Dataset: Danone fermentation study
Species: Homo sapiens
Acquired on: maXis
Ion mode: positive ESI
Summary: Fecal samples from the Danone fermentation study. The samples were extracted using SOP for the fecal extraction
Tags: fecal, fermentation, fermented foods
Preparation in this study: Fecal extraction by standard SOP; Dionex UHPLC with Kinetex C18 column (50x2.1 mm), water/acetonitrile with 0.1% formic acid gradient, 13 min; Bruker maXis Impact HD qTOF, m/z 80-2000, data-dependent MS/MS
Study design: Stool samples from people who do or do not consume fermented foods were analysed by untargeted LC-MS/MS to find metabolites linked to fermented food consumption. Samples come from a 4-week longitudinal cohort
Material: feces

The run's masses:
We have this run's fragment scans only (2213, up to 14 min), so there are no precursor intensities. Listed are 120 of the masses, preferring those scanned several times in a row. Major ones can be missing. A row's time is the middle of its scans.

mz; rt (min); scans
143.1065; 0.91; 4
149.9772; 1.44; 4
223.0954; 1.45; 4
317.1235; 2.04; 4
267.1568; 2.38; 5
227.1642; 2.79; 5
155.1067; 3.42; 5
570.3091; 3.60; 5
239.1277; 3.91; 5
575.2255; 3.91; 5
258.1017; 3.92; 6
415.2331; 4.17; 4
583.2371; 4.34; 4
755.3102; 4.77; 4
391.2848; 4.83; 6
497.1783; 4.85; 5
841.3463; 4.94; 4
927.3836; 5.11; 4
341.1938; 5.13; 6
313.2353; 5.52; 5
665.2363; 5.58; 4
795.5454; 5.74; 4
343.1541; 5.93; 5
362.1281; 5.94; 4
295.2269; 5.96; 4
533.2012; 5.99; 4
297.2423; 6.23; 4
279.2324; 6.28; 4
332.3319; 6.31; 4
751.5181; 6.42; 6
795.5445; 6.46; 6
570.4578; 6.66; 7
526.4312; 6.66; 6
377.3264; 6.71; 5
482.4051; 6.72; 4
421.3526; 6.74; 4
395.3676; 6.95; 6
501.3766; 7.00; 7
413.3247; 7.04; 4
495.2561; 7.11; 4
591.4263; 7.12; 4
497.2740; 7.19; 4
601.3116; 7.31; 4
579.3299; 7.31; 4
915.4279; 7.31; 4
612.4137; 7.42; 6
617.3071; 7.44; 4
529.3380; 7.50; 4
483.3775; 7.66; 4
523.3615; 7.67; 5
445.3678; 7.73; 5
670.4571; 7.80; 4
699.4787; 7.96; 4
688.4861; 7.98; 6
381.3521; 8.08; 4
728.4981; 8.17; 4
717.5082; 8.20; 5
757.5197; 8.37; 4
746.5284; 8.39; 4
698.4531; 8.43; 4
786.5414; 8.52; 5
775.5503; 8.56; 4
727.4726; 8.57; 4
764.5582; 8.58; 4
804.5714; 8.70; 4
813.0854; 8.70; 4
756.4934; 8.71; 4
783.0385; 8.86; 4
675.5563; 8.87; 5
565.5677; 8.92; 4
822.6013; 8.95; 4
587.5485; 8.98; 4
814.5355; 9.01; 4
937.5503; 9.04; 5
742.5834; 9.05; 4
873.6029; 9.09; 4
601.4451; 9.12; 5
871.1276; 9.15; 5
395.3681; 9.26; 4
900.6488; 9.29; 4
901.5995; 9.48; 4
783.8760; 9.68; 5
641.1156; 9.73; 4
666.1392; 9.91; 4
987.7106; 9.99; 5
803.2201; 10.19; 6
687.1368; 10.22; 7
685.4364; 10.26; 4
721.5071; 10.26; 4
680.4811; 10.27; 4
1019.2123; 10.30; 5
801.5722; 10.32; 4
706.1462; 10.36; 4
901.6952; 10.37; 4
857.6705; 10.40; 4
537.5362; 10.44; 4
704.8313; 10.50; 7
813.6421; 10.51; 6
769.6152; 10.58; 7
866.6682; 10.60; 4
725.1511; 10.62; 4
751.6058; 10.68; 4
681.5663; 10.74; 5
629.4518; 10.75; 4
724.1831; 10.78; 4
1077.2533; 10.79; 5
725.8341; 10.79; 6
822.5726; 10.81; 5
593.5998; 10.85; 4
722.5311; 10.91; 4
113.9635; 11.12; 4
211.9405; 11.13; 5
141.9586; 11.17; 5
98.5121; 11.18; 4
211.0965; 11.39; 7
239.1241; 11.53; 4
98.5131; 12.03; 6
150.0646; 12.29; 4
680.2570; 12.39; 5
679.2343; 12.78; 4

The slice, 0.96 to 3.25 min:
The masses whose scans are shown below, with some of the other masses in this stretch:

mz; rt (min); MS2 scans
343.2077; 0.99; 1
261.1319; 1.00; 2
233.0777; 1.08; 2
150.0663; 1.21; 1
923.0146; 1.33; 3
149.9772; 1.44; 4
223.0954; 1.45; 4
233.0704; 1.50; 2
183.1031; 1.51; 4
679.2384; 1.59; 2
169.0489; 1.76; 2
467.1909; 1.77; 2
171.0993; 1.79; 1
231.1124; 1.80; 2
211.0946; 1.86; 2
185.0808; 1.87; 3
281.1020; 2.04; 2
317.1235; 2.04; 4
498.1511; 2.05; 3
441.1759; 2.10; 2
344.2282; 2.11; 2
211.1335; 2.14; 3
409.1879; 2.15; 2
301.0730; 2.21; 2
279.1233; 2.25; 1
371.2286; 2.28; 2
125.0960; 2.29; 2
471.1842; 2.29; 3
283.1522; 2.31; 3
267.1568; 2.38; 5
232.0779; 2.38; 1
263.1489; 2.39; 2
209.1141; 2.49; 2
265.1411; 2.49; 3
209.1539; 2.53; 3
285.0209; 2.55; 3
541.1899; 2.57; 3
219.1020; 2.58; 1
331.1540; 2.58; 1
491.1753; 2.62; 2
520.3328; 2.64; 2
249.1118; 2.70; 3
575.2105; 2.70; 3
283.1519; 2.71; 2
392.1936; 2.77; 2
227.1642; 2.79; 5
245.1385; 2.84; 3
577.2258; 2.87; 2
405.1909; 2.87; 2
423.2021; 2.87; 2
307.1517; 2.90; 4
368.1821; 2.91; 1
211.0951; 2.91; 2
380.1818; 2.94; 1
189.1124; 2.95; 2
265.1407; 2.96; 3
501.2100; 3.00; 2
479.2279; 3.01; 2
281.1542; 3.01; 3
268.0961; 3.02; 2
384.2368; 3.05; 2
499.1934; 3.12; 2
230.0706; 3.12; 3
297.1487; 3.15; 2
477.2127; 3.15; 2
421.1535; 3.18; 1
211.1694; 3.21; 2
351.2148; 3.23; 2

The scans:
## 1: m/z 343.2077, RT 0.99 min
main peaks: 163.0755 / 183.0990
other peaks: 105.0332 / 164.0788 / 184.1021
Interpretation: Ion formula C16H32NaO6+; adduct and structure open.

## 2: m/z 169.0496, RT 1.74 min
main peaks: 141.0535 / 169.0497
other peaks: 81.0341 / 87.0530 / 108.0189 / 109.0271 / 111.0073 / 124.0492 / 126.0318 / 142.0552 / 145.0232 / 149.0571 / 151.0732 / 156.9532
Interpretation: Likely formula C8H8O4 ([M+H]+, ion C8H9O4+).
Chance of each structure for C8H8O4 [M+H]+: 2,6-Dimethoxyquinone, COC1=CC(=O)C=C(OC)C1=O 0.34; 3-methoxy-6-methylcyclohex-5-ene-1,2,4-trione, COC1C(=O)C=C(C)C(=O)C1=O 0.04; something else 0.62

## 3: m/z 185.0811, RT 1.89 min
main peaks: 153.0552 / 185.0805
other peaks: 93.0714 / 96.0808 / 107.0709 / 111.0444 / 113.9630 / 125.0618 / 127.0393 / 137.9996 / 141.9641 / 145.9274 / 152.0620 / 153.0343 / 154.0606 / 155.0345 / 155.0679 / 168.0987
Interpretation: Likely formula C9H12O4 ([M+H]+, ion C9H13O4+).
Chance of each structure for C9H12O4 [M+H]+: 3,4,5-Trimethoxyphenol, COc1cc(O)cc(OC)c1OC 0.25; 2,4,5-trimethoxyphenol, COc1cc(OC)c(OC)cc1O 0.10; COC(=O)C1=C(O)C(C)C=C(O)C1 0.06; something else 0.59

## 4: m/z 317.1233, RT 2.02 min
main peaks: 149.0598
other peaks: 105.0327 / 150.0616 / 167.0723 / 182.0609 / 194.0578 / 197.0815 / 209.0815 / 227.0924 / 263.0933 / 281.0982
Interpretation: Ion formula C14H21O8+; adduct and structure open. Possibly formed in the source.

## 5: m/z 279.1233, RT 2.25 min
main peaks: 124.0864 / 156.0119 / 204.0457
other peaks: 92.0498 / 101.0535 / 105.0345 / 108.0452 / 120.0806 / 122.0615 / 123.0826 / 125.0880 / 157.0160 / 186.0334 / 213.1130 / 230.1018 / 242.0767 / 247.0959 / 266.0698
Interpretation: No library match. No formula scored well. Low-mass fragments fit 124.0864 C6H10N3+, 120.0806 C8H10N+, 108.0452 C6H6NO+, 92.0498 C6H6N+.

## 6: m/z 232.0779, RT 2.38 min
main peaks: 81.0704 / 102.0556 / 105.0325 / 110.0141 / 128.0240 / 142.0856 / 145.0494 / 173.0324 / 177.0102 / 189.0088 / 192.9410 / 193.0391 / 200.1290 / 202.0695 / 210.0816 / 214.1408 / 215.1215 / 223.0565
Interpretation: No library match. No formula scored well. Low-mass fragments fit 102.0556 C4H8NO2+, 81.0704 C6H9+.

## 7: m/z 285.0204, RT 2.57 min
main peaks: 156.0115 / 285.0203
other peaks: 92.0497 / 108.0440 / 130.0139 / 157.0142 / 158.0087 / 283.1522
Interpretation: Ion formula C10H10ClN4O2S+; adduct and structure open. Likely class: Benzene and substituted derivatives.

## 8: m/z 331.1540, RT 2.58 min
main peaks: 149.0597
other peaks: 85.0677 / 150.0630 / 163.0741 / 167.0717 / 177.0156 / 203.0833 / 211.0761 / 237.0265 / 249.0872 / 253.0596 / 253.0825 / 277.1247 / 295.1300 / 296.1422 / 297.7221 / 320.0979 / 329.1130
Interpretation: Ion formula C19H23O5+; adduct and structure open.

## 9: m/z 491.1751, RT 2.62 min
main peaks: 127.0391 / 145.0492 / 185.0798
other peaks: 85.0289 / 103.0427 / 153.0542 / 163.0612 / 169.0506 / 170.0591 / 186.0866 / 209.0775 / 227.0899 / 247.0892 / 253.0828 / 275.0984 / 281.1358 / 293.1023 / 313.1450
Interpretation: Ion formula C21H31O13+; adduct and structure open.

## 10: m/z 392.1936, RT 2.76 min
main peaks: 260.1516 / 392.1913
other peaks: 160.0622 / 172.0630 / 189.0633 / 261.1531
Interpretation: Likely formula C18H25N5O5 ([M+H]+, ion C18H26N5O5+). Likely class: Purine nucleosides.
Chance of each structure for C18H25N5O5 [M+H]+: CCCCCC(O)c1cnc2c3ncn(C4OC(CO)C(O)C4O)c3ncn12 (in silico) 0.19; CCCCCC(O)C#Cc1nc(N)c2ncn(C3OC(CO)C(O)C3O)c2n1 0.12; something else 0.69

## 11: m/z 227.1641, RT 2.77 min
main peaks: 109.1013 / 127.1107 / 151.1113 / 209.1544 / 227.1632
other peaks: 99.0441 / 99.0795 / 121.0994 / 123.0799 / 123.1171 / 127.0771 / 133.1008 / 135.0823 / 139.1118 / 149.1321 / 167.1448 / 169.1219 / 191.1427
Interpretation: Fragments: 209.1544 C13H21O2+, 127.1107 C8H15O+, 109.1013 C8H13+. Ion formula C13H23O3+; adduct and structure open.

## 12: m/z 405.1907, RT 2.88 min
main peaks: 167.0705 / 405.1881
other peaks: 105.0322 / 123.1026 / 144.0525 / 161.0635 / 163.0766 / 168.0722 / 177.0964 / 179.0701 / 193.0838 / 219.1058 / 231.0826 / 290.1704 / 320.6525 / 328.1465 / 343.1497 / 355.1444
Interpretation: Fragment formulas: 179.0701 C10H11O3+, 167.0705 C9H11O3+. Likely formula C22H28O7 ([M+H]+, ion C22H29O7+).
Chance of each structure for C22H28O7 [M+H]+: COc1cc(CCC(=O)CC(O)CCc2cc(OC)c(O)c(OC)c2)ccc1O 0.29; COc1cc(CCC(=O)c2c(O)cc(O)c(CCC(C)C)c2O)cc(OC)c1O 0.03; something else 0.68

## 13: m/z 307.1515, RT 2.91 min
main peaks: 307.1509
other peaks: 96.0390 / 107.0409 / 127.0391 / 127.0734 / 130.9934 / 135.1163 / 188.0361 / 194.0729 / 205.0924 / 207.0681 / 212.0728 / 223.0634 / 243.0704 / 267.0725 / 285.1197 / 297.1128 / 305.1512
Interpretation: Ion formula probably C15H24NaO5+. This scan alone may not settle the call.

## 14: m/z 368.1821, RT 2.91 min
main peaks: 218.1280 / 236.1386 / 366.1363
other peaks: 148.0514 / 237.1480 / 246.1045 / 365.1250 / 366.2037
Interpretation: Assigned ions: 237.1480 C14H21O3+, 236.1386 C12H18N3O2+, 218.1280 C12H16N3O+. Likely formula C17H25N3O6 ([M+H]+, ion C17H26N3O6+). Likely class: Pyrimidine nucleosides.
Chance of each structure for C17H25N3O6 [M+H]+: CCCCCC(O)c1cnc2ccn(C3OC(CO)C(O)C3O)c(=O)n12 (in silico) 0.15; something else 0.85

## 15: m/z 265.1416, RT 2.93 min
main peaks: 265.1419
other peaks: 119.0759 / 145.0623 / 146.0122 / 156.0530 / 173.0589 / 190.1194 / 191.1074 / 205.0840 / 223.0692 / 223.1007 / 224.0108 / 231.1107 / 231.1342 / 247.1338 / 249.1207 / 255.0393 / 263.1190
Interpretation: Ion formula probably C13H22NaO4+. This scan alone may not settle the call.

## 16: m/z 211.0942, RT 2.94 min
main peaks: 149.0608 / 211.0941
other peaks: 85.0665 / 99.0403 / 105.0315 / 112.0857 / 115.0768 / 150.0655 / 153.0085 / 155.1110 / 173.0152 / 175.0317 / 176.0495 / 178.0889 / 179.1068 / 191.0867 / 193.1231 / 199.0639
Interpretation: Ion formula probably C9H16NaO4+. This scan alone may not settle the call.

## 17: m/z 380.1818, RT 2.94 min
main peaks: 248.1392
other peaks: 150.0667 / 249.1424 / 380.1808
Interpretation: Assigned product ions: 248.1392 C13H18N3O2+, 150.0667 C7H8N3O+. Likely CCCCCC(=O)Cc1cnc2ccn(C3OC(CO)C(O)C3O)c(=O)n12 (C18H25N3O6, [M+H]+). Likely class: Pyrimidine nucleosides.
Chance of each structure for C18H25N3O6 [M+H]+: CCCCCC(=O)Cc1cnc2ccn(C3OC(CO)C(O)C3O)c(=O)n12 0.76; something else 0.24

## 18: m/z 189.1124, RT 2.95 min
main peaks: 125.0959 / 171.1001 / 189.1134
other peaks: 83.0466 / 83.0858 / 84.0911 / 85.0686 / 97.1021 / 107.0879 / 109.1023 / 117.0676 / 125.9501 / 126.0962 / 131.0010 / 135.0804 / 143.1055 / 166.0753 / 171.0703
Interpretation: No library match. No formula scored well. Precursor loses 3 H2O to 135.0804, CH2O2 + H2O to 125.0959. Low-mass fragments fit 83.0858 C6H11+.

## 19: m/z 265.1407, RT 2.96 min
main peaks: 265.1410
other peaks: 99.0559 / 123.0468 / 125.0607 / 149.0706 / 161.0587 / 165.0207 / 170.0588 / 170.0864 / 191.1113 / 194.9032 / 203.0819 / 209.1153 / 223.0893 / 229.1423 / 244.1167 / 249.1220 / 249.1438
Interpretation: Ion formula probably C13H22NaO4+. This scan alone may not settle the call.

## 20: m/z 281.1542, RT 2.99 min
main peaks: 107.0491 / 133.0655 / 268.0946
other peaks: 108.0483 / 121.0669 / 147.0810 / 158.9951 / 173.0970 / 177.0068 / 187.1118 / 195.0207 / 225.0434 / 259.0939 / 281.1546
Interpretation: Peaks explained: 187.1118 C13H15O+, 147.0810 C10H11O+, 133.0655 C9H9O+, 107.0491 C7H7O+. Ion formula probably C19H21O2+.
Chance of each structure: 4-[7-(4-hydroxyphenyl)hepta-1,6-dienyl]phenol, Oc1ccc(C=CCCCC=Cc2ccc(O)cc2)cc1 as [M+H]+ 0.19; 1,7-bis(4-hydroxyphenyl)-(6E)-6-hepten-3-ol, Oc1ccc(C=CCCC(O)CCc2ccc(O)cc2)cc1 as [M+H-H2O]+ 0.11; something else 0.70

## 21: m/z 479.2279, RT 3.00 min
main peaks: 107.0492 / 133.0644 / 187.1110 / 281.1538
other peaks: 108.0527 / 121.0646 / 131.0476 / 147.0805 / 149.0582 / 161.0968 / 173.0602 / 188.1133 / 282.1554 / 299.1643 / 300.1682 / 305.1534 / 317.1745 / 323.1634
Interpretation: Peaks explained: 281.1538 C19H21O2+, 187.1110 C13H15O+, 133.0644 C9H9O+, 107.0492 C7H7O+. [M+H]+ of C25H34O9; a weak lead is OCC1OC(OC(CCc2ccc(O)cc2)CC(O)CCc2ccc(O)cc2)C(O)C(O)C1O or something close to it. Likely class: Diarylheptanoids.
Chance of each structure for C25H34O9 [M+H]+: OCC1OC(OC(CCc2ccc(O)cc2)CC(O)CCc2ccc(O)cc2)C(O)C(O)C1O 0.32; OCC1OC(OC(CCc2ccc(O)cc2)C(O)CCCc2ccc(O)cc2)C(O)C(O)C1O 0.04; something else 0.64

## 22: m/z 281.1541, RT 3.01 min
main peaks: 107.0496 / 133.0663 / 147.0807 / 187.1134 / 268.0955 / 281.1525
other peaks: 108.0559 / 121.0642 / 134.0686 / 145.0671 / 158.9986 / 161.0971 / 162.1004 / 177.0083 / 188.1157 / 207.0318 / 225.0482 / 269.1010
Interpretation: Ion formula C19H21O2+; adduct and structure open. This scan alone may not settle the call.

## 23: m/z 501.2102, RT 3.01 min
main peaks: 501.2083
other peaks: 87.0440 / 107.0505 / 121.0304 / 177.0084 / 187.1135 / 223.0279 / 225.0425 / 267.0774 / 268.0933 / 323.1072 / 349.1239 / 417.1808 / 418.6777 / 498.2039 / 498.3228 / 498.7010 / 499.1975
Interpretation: Comes out with scan 21, and the two masses fit one molecule, C25H34O9, as [M+H]+ there and [M+Na]+ here. The ion is then C25H34NaO9+.

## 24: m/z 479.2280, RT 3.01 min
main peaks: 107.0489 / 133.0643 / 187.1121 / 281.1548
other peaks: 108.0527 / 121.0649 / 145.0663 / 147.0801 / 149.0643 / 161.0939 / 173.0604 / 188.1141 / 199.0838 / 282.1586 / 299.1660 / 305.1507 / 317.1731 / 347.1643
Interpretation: [M+H]+ of C25H34O9; a weak lead is OCC1OC(OC(CCc2ccc(O)cc2)CC(O)CCc2ccc(O)cc2)C(O)C(O)C1O or something close to it. Likely class: Diarylheptanoids.
Chance of each structure for C25H34O9 [M+H]+: OCC1OC(OC(CCc2ccc(O)cc2)CC(O)CCc2ccc(O)cc2)C(O)C(O)C1O 0.32; OCC1OC(OC(CCc2ccc(O)cc2)C(O)CCCc2ccc(O)cc2)C(O)C(O)C1O 0.04; something else 0.64

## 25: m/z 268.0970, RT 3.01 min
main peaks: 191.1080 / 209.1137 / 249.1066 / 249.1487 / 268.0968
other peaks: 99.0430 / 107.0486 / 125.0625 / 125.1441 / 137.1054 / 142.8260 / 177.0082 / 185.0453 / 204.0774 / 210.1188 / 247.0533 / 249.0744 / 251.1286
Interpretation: Ion formula probably C16H14NO3+. This scan alone may not settle the call.

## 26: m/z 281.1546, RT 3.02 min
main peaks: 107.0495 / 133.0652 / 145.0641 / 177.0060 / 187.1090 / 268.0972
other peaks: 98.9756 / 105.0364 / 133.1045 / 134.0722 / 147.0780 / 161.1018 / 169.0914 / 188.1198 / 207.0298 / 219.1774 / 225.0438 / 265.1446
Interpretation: Ion formula C19H21O2+; adduct and structure open. This scan alone may not settle the call.

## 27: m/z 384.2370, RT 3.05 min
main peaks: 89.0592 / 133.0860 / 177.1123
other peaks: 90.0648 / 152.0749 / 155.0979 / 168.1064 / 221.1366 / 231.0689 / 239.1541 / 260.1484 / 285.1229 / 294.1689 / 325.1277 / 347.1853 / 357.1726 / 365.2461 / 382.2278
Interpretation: Ion formula probably C20H34NO6+.

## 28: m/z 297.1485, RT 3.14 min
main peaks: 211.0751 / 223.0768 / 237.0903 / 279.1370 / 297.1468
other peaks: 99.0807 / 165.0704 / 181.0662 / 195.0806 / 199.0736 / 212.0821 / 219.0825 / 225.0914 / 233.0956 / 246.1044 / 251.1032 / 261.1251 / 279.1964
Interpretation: Assigned ions: 279.1370 C19H19O2+, 237.0903 C16H13O2+, 211.0751 C14H11O2+. Likely formula C19H20O3 ([M+H]+, ion C19H21O3+).

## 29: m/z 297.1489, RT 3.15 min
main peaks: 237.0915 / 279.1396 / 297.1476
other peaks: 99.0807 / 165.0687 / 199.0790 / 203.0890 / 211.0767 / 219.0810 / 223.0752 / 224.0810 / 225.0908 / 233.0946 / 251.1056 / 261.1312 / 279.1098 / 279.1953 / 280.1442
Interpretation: Likely formula C19H20O3 ([M+H]+, ion C19H21O3+).

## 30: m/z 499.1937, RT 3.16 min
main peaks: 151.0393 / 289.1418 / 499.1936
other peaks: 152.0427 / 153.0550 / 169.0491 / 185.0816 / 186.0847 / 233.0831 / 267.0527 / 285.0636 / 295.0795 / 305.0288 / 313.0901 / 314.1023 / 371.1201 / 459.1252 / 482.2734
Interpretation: Assigned product ions: 305.0288 C14H9O8+, 185.0816 C9H13O4+, 169.0491 C8H9O4+, 153.0550 C8H9O3+, 151.0393 C8H7O3+. Ion formula probably C25H32NaO9+.

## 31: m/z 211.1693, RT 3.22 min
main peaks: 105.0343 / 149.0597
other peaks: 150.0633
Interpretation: Ion formula C13H23O2+; adduct and structure open. This scan alone may not settle the call. Some main peaks are unassigned, so the spectrum may be mixed.

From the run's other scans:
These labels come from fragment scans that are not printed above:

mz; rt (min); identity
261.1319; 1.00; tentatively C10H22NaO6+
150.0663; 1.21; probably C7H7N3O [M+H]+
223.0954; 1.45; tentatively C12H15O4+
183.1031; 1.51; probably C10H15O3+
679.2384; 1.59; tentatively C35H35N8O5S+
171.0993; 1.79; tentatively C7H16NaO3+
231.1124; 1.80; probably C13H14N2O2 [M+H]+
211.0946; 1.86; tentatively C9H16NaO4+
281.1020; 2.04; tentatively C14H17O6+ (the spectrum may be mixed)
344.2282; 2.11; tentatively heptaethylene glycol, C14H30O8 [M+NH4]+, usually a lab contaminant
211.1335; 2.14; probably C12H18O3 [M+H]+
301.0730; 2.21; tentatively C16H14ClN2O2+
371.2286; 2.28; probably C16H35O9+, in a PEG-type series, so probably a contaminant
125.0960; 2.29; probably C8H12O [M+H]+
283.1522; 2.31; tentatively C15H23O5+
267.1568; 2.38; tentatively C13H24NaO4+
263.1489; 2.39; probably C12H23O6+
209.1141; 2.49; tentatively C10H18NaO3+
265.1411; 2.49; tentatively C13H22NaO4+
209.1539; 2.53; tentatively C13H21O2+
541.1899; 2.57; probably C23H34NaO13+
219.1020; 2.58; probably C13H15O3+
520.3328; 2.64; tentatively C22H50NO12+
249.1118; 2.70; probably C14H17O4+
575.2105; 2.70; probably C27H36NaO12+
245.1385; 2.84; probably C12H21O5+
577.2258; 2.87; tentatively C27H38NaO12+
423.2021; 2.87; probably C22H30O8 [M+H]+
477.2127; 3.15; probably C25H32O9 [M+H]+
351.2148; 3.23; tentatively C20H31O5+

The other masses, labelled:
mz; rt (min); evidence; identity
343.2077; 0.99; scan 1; C16H32NaO6+
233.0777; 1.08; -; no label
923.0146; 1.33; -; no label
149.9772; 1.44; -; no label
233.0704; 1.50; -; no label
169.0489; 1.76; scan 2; probably C8H8O4 [M+H]+
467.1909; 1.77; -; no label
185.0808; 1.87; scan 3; probably C9H12O4 [M+H]+
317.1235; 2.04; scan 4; C14H21O8+
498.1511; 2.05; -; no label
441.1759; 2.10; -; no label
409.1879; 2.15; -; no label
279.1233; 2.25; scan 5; no label
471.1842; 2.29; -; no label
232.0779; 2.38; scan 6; no label
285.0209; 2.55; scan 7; C10H10ClN4O2S+
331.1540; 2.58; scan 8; C19H23O5+
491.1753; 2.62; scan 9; C21H31O13+
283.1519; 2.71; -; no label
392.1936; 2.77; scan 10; probably C18H25N5O5 [M+H]+
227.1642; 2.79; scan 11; C13H23O3+
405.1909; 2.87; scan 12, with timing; probably [M+H-H2O]+ of the molecule that gives 423.2021 (C22H30O8)
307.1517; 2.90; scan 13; tentatively C15H24NaO5+
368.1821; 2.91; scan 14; probably C17H25N3O6 [M+H]+
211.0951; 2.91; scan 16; tentatively C9H16NaO4+
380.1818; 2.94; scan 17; likely CCCCCC(=O)Cc1cnc2ccn(C3OC(CO)C(O)C3O)c(=O)n12, C18H25N3O6 [M+H]+
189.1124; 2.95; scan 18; no label
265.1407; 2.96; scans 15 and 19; tentatively C13H22NaO4+
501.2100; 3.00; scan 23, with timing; probably [M+Na]+ of the molecule that gives 479.2279 (C25H34O9)
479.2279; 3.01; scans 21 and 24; tentatively OCC1OC(OC(CCc2ccc(O)cc2)CC(O)CCc2ccc(O)cc2)C(O)C(O)C1O or an isomer, C25H34O9 [M+H]+
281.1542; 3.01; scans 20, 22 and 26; tentatively C19H21O2+
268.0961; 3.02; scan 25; tentatively C16H14NO3+
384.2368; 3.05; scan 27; tentatively C20H34NO6+
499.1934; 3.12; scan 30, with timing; probably [M+Na]+ of the molecule that gives 477.2127 (C25H32O9)
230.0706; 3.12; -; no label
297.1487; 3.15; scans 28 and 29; probably C19H20O3 [M+H]+
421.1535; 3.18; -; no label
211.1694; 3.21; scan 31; probably C13H23O2+ (the spectrum may be mixed)

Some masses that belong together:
- At 2.87 min, 2 masses probably come from one molecule, C22H30O8: 423.2021 [M+H]+ and 405.1909 [M+H-H2O]+.
- At 3.01 min, 2 masses probably come from one molecule, tentatively OCC1OC(OC(CCc2ccc(O)cc2)CC(O)CCc2ccc(O)cc2)C(O)C(O)C1O or an isomer (C25H34O9): 479.2279 [M+H]+ and 501.2100 [M+Na]+.
- At 3.15 min, 2 masses probably come from one molecule, C25H32O9: 477.2127 [M+H]+ and 499.1934 [M+Na]+.